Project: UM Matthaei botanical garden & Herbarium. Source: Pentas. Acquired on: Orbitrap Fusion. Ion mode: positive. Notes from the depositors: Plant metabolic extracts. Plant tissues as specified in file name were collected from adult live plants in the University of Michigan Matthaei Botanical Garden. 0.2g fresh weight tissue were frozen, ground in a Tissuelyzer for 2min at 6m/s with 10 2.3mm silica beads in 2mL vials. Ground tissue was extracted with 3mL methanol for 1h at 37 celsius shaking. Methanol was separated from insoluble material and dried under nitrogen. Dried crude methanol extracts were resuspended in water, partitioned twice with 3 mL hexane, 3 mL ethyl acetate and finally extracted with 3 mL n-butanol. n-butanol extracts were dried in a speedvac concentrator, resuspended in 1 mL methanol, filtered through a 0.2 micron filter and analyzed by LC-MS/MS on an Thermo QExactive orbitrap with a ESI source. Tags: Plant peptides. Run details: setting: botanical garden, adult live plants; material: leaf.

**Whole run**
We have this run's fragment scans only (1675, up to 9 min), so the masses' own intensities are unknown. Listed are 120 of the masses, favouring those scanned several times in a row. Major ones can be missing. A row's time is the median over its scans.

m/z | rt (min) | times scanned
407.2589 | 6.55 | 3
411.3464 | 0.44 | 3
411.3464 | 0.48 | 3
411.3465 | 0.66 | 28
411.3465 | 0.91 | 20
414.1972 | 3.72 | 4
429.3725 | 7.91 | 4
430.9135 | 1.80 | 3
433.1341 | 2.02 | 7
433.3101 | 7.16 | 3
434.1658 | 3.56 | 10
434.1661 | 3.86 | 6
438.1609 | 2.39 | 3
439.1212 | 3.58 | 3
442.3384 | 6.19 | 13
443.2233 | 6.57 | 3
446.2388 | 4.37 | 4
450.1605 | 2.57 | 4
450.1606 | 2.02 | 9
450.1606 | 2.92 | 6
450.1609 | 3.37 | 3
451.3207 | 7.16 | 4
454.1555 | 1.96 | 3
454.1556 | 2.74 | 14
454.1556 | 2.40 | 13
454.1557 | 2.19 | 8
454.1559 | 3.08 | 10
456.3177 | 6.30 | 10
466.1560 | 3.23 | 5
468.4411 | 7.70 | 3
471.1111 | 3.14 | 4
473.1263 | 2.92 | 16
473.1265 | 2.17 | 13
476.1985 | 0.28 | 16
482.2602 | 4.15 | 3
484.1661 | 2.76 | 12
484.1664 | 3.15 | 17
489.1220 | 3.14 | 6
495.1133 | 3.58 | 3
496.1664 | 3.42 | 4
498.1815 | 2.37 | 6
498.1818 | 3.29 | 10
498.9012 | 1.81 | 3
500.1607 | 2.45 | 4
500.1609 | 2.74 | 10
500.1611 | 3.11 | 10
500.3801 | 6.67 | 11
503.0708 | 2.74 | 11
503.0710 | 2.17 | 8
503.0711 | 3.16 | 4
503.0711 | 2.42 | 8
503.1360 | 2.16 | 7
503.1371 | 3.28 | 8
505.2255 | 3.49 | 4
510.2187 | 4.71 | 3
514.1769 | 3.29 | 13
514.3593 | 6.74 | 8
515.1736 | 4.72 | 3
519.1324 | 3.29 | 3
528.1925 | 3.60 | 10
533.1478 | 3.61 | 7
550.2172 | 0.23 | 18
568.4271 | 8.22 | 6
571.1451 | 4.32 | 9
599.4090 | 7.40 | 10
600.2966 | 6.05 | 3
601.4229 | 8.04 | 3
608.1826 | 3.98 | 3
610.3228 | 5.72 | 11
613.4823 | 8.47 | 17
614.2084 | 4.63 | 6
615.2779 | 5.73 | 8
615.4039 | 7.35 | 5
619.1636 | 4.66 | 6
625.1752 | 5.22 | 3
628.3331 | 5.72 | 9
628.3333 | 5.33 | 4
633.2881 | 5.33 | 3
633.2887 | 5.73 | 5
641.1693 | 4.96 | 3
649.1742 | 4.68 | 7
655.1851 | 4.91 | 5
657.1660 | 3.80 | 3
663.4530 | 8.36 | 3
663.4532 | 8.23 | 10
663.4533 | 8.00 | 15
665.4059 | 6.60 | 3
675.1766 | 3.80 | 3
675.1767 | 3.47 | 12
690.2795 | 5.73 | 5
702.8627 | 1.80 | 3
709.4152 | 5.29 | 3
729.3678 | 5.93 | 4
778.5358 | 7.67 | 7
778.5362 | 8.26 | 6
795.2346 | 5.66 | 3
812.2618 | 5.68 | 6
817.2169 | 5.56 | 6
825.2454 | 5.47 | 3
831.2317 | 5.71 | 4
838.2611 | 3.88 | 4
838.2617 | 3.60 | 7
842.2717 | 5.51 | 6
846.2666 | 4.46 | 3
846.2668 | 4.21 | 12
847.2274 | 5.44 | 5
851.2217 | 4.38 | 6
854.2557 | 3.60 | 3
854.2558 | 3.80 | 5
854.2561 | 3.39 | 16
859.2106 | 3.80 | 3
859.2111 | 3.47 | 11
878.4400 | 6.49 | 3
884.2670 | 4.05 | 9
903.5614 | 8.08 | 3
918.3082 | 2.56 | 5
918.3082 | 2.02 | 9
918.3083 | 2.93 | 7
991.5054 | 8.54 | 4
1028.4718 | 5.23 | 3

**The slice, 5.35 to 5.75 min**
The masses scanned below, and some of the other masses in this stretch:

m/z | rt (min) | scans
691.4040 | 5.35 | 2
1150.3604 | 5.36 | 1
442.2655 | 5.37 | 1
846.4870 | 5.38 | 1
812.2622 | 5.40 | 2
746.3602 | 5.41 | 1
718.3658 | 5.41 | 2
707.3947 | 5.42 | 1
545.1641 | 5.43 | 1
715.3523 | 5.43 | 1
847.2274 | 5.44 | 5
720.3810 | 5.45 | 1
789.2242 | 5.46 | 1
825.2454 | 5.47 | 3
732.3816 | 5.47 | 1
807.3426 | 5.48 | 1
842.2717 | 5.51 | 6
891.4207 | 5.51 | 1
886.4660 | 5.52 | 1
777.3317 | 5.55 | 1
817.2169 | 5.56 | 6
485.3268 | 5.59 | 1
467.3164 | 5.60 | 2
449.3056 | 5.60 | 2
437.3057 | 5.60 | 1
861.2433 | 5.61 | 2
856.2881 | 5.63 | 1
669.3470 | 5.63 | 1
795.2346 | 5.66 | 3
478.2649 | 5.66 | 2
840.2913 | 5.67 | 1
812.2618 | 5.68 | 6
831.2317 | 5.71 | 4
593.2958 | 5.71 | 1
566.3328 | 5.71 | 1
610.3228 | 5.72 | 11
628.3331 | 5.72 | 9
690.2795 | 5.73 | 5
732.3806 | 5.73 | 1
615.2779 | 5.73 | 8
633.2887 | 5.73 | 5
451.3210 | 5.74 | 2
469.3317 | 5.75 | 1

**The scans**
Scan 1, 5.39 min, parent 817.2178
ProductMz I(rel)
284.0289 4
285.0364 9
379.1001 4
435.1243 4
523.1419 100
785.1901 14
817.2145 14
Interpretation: Ion formula probably C38H41O20+. Another ion of the same compound would help confirm this.

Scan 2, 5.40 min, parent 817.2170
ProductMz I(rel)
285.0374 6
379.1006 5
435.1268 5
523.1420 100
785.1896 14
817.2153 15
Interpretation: Ion formula probably C38H41O20+. Another ion of the same compound would help confirm this.

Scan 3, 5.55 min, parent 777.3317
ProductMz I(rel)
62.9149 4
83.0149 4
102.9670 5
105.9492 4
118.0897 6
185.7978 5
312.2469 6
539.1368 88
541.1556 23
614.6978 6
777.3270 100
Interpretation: Ion formula probably C37H54NaO16+.
Assigned peaks:
- 539.1368 = C22H28NaO14+
- 777.3270 = C37H54NaO16+ precursor

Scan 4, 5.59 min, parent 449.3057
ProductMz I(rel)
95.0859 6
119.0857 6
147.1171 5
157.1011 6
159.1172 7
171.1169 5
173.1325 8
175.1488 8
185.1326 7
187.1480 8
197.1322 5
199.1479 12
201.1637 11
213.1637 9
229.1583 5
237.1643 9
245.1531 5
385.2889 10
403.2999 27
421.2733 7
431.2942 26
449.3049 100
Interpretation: The ion is C30H41O3+.
Assigned peaks:
- 95.0859 = C7H11+
- 119.0857 = C9H11+
- 147.1171 = C11H15+
- 157.1011 = C12H13+
- 159.1172 = C12H15+
- 171.1169 = C13H15+
- 173.1325 = C13H17+
- 175.1488 = C13H19+
- 185.1326 = C14H17+
- 187.1480 = C14H19+
- 197.1322 = C15H17+
- 199.1479 = C15H19+
- 201.1637 = C15H21+
- 213.1637 = C16H21+
- 229.1583 = C16H21O+
- 237.1643 = C18H21+
- 245.1531 = C16H21O2+
- 385.2889 = C29H37+ loss of CH2O2 + H2O
- 403.2999 = C29H39O+ loss of CH2O2
- 421.2733 = C28H37O3+ loss of C2H4
- 431.2942 = C30H39O2+ loss of H2O
- 449.3049 = C30H41O3+ precursor

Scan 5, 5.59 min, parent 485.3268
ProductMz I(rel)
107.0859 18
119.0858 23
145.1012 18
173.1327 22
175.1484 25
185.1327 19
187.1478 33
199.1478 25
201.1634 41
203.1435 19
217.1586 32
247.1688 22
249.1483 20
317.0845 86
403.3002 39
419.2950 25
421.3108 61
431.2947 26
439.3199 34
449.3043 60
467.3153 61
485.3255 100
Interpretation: The ion is C30H45O5+.
Assigned peaks:
- 107.0859 = C8H11+
- 119.0858 = C9H11+
- 145.1012 = C11H13+
- 173.1327 = C13H17+
- 175.1484 = C13H19+
- 185.1327 = C14H17+
- 187.1478 = C14H19+
- 199.1478 = C15H19+
- 201.1634 = C15H21+
- 203.1435 = C14H19O+
- 217.1586 = C15H21O+
- 247.1688 = C16H23O2+
- 249.1483 = C15H21O3+
- 403.3002 = C29H39O+
- 419.2950 = C29H39O2+
- 421.3108 = C29H41O2+ loss of CH2O2 + H2O
- 431.2947 = C30H39O2+ loss of 3 H2O
- 439.3199 = C29H43O3+ loss of CH2O2
- 449.3043 = C30H41O3+ loss of 2 H2O
- 467.3153 = C30H43O4+ loss of H2O
- 485.3255 = C30H45O5+ precursor

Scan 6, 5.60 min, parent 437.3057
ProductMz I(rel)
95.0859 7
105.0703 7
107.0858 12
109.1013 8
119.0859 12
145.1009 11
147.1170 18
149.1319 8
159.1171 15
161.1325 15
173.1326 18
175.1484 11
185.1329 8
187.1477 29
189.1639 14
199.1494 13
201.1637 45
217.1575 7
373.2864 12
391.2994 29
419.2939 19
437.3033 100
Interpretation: The ion is C29H41O3+.
Assigned peaks:
- 95.0859 = C7H11+
- 105.0703 = C8H9+
- 107.0858 = C8H11+
- 109.1013 = C8H13+
- 119.0859 = C9H11+
- 145.1009 = C11H13+
- 147.1170 = C11H15+
- 149.1319 = C11H17+
- 159.1171 = C12H15+
- 161.1325 = C12H17+
- 173.1326 = C13H17+
- 175.1484 = C13H19+
- 185.1329 = C14H17+
- 187.1477 = C14H19+
- 189.1639 = C14H21+
- 199.1494 = C15H19+
- 201.1637 = C15H21+
- 391.2994 = C28H39O+ loss of CH2O2
- 419.2939 = C29H39O2+ loss of H2O
- 437.3033 = C29H41O3+ precursor

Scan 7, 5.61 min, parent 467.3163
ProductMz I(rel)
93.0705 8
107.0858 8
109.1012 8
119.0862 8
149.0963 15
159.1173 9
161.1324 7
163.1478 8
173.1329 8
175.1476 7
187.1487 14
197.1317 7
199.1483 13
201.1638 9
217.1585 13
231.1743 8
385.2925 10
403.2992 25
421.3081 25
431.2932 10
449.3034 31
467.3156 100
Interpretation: The ion is C30H43O4+.
Assigned peaks:
- 93.0705 = C7H9+
- 107.0858 = C8H11+
- 109.1012 = C8H13+
- 119.0862 = C9H11+
- 149.0963 = C10H13O+
- 159.1173 = C12H15+
- 161.1324 = C12H17+
- 163.1478 = C12H19+
- 173.1329 = C13H17+
- 175.1476 = C13H19+
- 187.1487 = C14H19+
- 199.1483 = C15H19+
- 201.1638 = C15H21+
- 217.1585 = C15H21O+
- 231.1743 = C16H23O+
- 403.2992 = C29H39O+ loss of CH2O2 + H2O
- 431.2932 = C30H39O2+ loss of 2 H2O
- 449.3034 = C30H41O3+ loss of H2O
- 467.3156 = C30H43O4+ precursor

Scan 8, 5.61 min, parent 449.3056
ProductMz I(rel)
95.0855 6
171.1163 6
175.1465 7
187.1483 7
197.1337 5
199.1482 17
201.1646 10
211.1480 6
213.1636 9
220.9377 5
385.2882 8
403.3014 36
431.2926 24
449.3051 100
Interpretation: The ion is C30H41O3+.
Assigned peaks:
- 95.0855 = C7H11+
- 171.1163 = C13H15+
- 187.1483 = C14H19+
- 197.1337 = C15H17+
- 199.1482 = C15H19+
- 201.1646 = C15H21+
- 211.1480 = C16H19+
- 213.1636 = C16H21+
- 385.2882 = C29H37+ loss of CH2O2 + H2O
- 403.3014 = C29H39O+ loss of CH2O2
- 449.3051 = C30H41O3+ precursor

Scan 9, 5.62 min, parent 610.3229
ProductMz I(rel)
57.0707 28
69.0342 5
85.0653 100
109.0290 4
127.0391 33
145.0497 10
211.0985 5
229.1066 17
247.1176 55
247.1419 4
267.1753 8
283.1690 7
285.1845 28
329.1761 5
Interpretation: Ion C31H48NO11+, likely [M+NH4]+ of C31H44O11; structure open. Class: Prenol lipids.
Assigned peaks:
- 57.0707 = C4H9+
- 69.0342 = C4H5O+
- 85.0653 = C5H9O+
- 109.0290 = C6H5O2+
- 127.0391 = C6H7O3+
- 145.0497 = C6H9O4+
- 229.1066 = C11H17O5+
- 247.1176 = C11H19O6+
- 267.1753 = C19H23O+
- 283.1690 = C19H23O2+
- 285.1845 = C19H25O2+
- 329.1761 = C20H25O4+

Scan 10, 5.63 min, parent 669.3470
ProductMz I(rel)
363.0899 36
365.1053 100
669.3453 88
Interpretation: Ion formula probably C32H54NaO13+. Class: Prenol lipids.
Assigned peaks:
- 363.0899 = C12H20NaO11+
- 365.1053 = C12H22NaO11+
- 669.3453 = C32H54NaO13+ precursor

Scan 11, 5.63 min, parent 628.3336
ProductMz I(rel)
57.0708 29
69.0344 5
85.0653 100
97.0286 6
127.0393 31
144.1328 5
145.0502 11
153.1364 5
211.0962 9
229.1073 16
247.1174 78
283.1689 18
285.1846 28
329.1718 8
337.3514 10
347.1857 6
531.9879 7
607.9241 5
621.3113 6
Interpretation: Tentatively 3',4'-Didesulfo-4-carboxyatractyloside, C=C1C2CCC3C4(C)CC(OC5OC(CO)C(O)C(O)C5OC(=O)CC(C)C)CC(C(=O)O)(C(=O)O)C4CCC3(C2)C1O or a related isomer (C31H46O12, [M+NH4]+). Class: Prenol lipids.
Assigned peaks:
- 57.0708 = C4H9+
- 69.0344 = C4H5O+
- 85.0653 = C5H9O+
- 97.0286 = C5H5O2+
- 127.0393 = C6H7O3+
- 145.0502 = C6H9O4+
- 211.0962 = C11H15O4+
- 229.1073 = C11H17O5+
- 247.1174 = C11H19O6+
- 283.1689 = C19H23O2+
- 285.1846 = C19H25O2+
- 347.1857 = C20H27O5+

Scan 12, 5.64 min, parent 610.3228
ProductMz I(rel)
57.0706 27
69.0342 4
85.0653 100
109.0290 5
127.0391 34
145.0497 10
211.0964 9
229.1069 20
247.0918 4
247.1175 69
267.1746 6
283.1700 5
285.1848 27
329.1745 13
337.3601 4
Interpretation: Ion C31H48NO11+, likely [M+NH4]+ of C31H44O11; structure open. Class: Prenol lipids.
Assigned peaks:
- 57.0706 = C4H9+
- 69.0342 = C4H5O+
- 85.0653 = C5H9O+
- 109.0290 = C6H5O2+
- 127.0391 = C6H7O3+
- 145.0497 = C6H9O4+
- 211.0964 = C11H15O4+
- 229.1069 = C11H17O5+
- 247.1175 = C11H19O6+
- 267.1746 = C19H23O+
- 283.1700 = C19H23O2+
- 285.1848 = C19H25O2+
- 329.1745 = C20H25O4+

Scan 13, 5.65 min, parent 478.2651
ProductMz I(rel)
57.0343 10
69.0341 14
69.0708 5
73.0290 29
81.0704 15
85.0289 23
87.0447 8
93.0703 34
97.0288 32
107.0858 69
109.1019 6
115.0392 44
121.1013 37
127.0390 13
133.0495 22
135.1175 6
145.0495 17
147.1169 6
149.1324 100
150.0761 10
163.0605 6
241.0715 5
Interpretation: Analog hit: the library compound | CC1(C)C2CC=C(COC3OC(COC4OCC(O)(CO)C4O)C(O)C(O)C3O)C1C2 | [M+NH4]+ | delta +14.0157 | +CH2. So [M+NH4]+ of C22H36O10. Reads as one more CH2 (methylated form or homolog). The formula is firmer than the structure.
Assigned peaks:
- 57.0343 = C3H5O+
- 69.0341 = C4H5O+
- 73.0290 = C3H5O2+
- 81.0704 = C6H9+
- 85.0289 = C4H5O2+
- 87.0447 = C4H7O2+
- 93.0703 = C7H9+
- 97.0288 = C5H5O2+
- 107.0858 = C8H11+
- 109.1019 = C8H13+
- 115.0392 = C5H7O3+
- 121.1013 = C9H13+
- 127.0390 = C6H7O3+
- 133.0495 = C5H9O4+
- 135.1175 = C10H15+
- 145.0495 = C6H9O4+
- 147.1169 = C11H15+
- 149.1324 = C11H17+
- 150.0761 = C5H12NO4+
- 163.0605 = C6H11O5+

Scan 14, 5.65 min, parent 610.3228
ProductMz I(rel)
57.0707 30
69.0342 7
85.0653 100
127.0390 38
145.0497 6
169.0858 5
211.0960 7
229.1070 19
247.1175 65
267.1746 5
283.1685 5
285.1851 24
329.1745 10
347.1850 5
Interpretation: Ion C31H48NO11+, likely [M+NH4]+ of C31H44O11; structure open. Class: Prenol lipids.
Assigned peaks:
- 57.0707 = C4H9+
- 69.0342 = C4H5O+
- 85.0653 = C5H9O+
- 127.0390 = C6H7O3+
- 145.0497 = C6H9O4+
- 169.0858 = C9H13O3+
- 211.0960 = C11H15O4+
- 229.1070 = C11H17O5+
- 247.1175 = C11H19O6+
- 267.1746 = C19H23O+
- 283.1685 = C19H23O2+
- 285.1851 = C19H25O2+
- 329.1745 = C20H25O4+
- 347.1850 = C20H27O5+

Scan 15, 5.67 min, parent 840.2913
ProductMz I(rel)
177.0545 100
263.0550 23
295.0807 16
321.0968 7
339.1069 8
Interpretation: Ion formula probably C38H50NO20+.
Assigned peaks:
- 177.0545 = C10H9O3+
- 263.0550 = C13H11O6+
- 295.0807 = C14H15O7+
- 321.0968 = C16H17O7+
- 339.1069 = C16H19O8+

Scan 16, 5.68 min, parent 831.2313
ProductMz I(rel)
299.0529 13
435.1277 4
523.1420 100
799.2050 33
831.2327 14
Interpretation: Ion formula probably C39H43O20+. This scan alone may not settle the call.

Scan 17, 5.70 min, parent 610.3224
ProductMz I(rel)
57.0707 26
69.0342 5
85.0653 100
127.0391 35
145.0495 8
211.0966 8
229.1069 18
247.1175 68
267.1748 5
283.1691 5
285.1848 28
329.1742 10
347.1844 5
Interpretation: Ion C31H48NO11+, likely [M+NH4]+ of C31H44O11; structure open. Class: Prenol lipids.
Assigned peaks:
- 57.0707 = C4H9+
- 69.0342 = C4H5O+
- 85.0653 = C5H9O+
- 127.0391 = C6H7O3+
- 145.0495 = C6H9O4+
- 211.0966 = C11H15O4+
- 229.1069 = C11H17O5+
- 247.1175 = C11H19O6+
- 267.1748 = C19H23O+
- 283.1691 = C19H23O2+
- 285.1848 = C19H25O2+
- 329.1742 = C20H25O4+
- 347.1844 = C20H27O5+

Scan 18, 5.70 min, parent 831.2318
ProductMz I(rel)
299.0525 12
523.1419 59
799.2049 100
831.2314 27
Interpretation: Ion formula probably C39H43O20+. This scan alone may not settle the call.
Assigned peaks:
- 799.2049 = C38H39O19+ loss of CH4O
- 831.2314 = C39H43O20+ precursor

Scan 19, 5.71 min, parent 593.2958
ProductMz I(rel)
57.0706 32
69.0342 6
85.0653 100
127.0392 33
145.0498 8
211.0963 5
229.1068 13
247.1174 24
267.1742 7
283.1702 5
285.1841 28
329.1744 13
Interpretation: Appears at about the same time as scan 11, and together they fit one molecule, C31H46O12, as [M+NH4]+ there and [M+H-H2O]+ here. So this ion is probably C31H45O11+.
Assigned peaks:
- 57.0706 = C4H9+
- 69.0342 = C4H5O+
- 85.0653 = C5H9O+
- 127.0392 = C6H7O3+
- 145.0498 = C6H9O4+
- 211.0963 = C11H15O4+
- 229.1068 = C11H17O5+
- 247.1174 = C11H19O6+
- 267.1742 = C19H23O+
- 283.1702 = C19H23O2+
- 285.1841 = C19H25O2+
- 329.1744 = C20H25O4+

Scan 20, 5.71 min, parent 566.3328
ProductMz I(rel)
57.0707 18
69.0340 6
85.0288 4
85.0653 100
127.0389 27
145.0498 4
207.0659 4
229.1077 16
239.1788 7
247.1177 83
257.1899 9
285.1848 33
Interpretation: Ion C30H48NO9+, likely [M+NH4]+ of C30H44O9; structure open. Class: Prenol lipids.
Assigned peaks:
- 57.0707 = C4H9+
- 69.0340 = C4H5O+
- 85.0288 = C4H5O2+
- 85.0653 = C5H9O+
- 127.0389 = C6H7O3+
- 145.0498 = C6H9O4+
- 207.0659 = C11H11O4+
- 229.1077 = C11H17O5+
- 239.1788 = C18H23+
- 247.1177 = C11H19O6+
- 257.1899 = C18H25O+
- 285.1848 = C19H25O2+

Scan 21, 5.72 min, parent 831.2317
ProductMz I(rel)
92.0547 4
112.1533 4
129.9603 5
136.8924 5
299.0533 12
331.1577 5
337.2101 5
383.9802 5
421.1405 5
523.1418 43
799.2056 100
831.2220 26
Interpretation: Ion formula probably C39H43O20+. This scan alone may not settle the call.
Assigned peaks:
- 799.2056 = C38H39O19+ loss of CH4O

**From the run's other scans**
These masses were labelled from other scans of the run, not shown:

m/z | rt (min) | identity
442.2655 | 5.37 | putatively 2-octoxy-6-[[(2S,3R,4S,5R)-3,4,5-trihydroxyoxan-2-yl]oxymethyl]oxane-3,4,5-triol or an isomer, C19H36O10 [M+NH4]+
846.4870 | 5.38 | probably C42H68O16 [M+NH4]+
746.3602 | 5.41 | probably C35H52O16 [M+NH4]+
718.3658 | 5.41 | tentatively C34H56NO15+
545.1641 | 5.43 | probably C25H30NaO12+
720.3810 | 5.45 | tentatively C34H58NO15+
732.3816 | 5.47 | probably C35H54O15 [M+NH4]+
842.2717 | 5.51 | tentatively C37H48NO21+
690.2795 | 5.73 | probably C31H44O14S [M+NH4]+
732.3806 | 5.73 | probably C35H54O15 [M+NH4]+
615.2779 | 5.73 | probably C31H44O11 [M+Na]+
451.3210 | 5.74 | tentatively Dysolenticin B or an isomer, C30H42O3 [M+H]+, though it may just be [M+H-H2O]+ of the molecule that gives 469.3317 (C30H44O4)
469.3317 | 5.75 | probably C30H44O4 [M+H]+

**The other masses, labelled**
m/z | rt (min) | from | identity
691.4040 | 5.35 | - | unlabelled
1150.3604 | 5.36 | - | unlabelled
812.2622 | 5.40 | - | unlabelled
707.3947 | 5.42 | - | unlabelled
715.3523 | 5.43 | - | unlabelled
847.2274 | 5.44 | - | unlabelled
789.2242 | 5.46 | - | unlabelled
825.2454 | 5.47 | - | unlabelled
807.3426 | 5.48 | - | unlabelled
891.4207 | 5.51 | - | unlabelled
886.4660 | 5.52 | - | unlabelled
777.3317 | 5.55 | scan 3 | tentatively C37H54NaO16+
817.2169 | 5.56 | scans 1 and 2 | tentatively C38H41O20+
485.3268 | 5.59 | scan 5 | C30H45O5+
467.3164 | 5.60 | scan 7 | C30H43O4+
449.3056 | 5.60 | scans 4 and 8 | C30H41O3+
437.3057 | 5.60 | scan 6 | C29H41O3+
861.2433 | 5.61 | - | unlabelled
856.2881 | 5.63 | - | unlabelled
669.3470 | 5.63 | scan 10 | tentatively C32H54NaO13+
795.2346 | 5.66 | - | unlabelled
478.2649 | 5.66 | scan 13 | probably C22H36O10 [M+NH4]+
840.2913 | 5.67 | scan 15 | tentatively C38H50NO20+
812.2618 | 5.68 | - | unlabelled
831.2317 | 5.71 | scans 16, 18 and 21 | tentatively C39H43O20+
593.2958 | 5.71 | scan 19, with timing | probably [M+H-H2O]+ of the molecule that gives 628.3331 (tentatively 3',4'-Didesulfo-4-carboxyatractyloside or an isomer)
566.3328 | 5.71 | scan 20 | probably C30H44O9 [M+NH4]+
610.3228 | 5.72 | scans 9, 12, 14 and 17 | probably C31H44O11 [M+NH4]+
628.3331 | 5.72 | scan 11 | tentatively 3',4'-Didesulfo-4-carboxyatractyloside or an isomer, C31H46O12 [M+NH4]+
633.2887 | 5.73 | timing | probably [M+Na]+ of the molecule that gives 628.3331 (tentatively 3',4'-Didesulfo-4-carboxyatractyloside or an isomer)

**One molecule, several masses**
- At 5.72 min, 3 masses probably come from one molecule, tentatively 3',4'-Didesulfo-4-carboxyatractyloside or an isomer (C31H46O12): 628.3331 [M+NH4]+, 633.2887 [M+Na]+ and 593.2958 [M+H-H2O]+.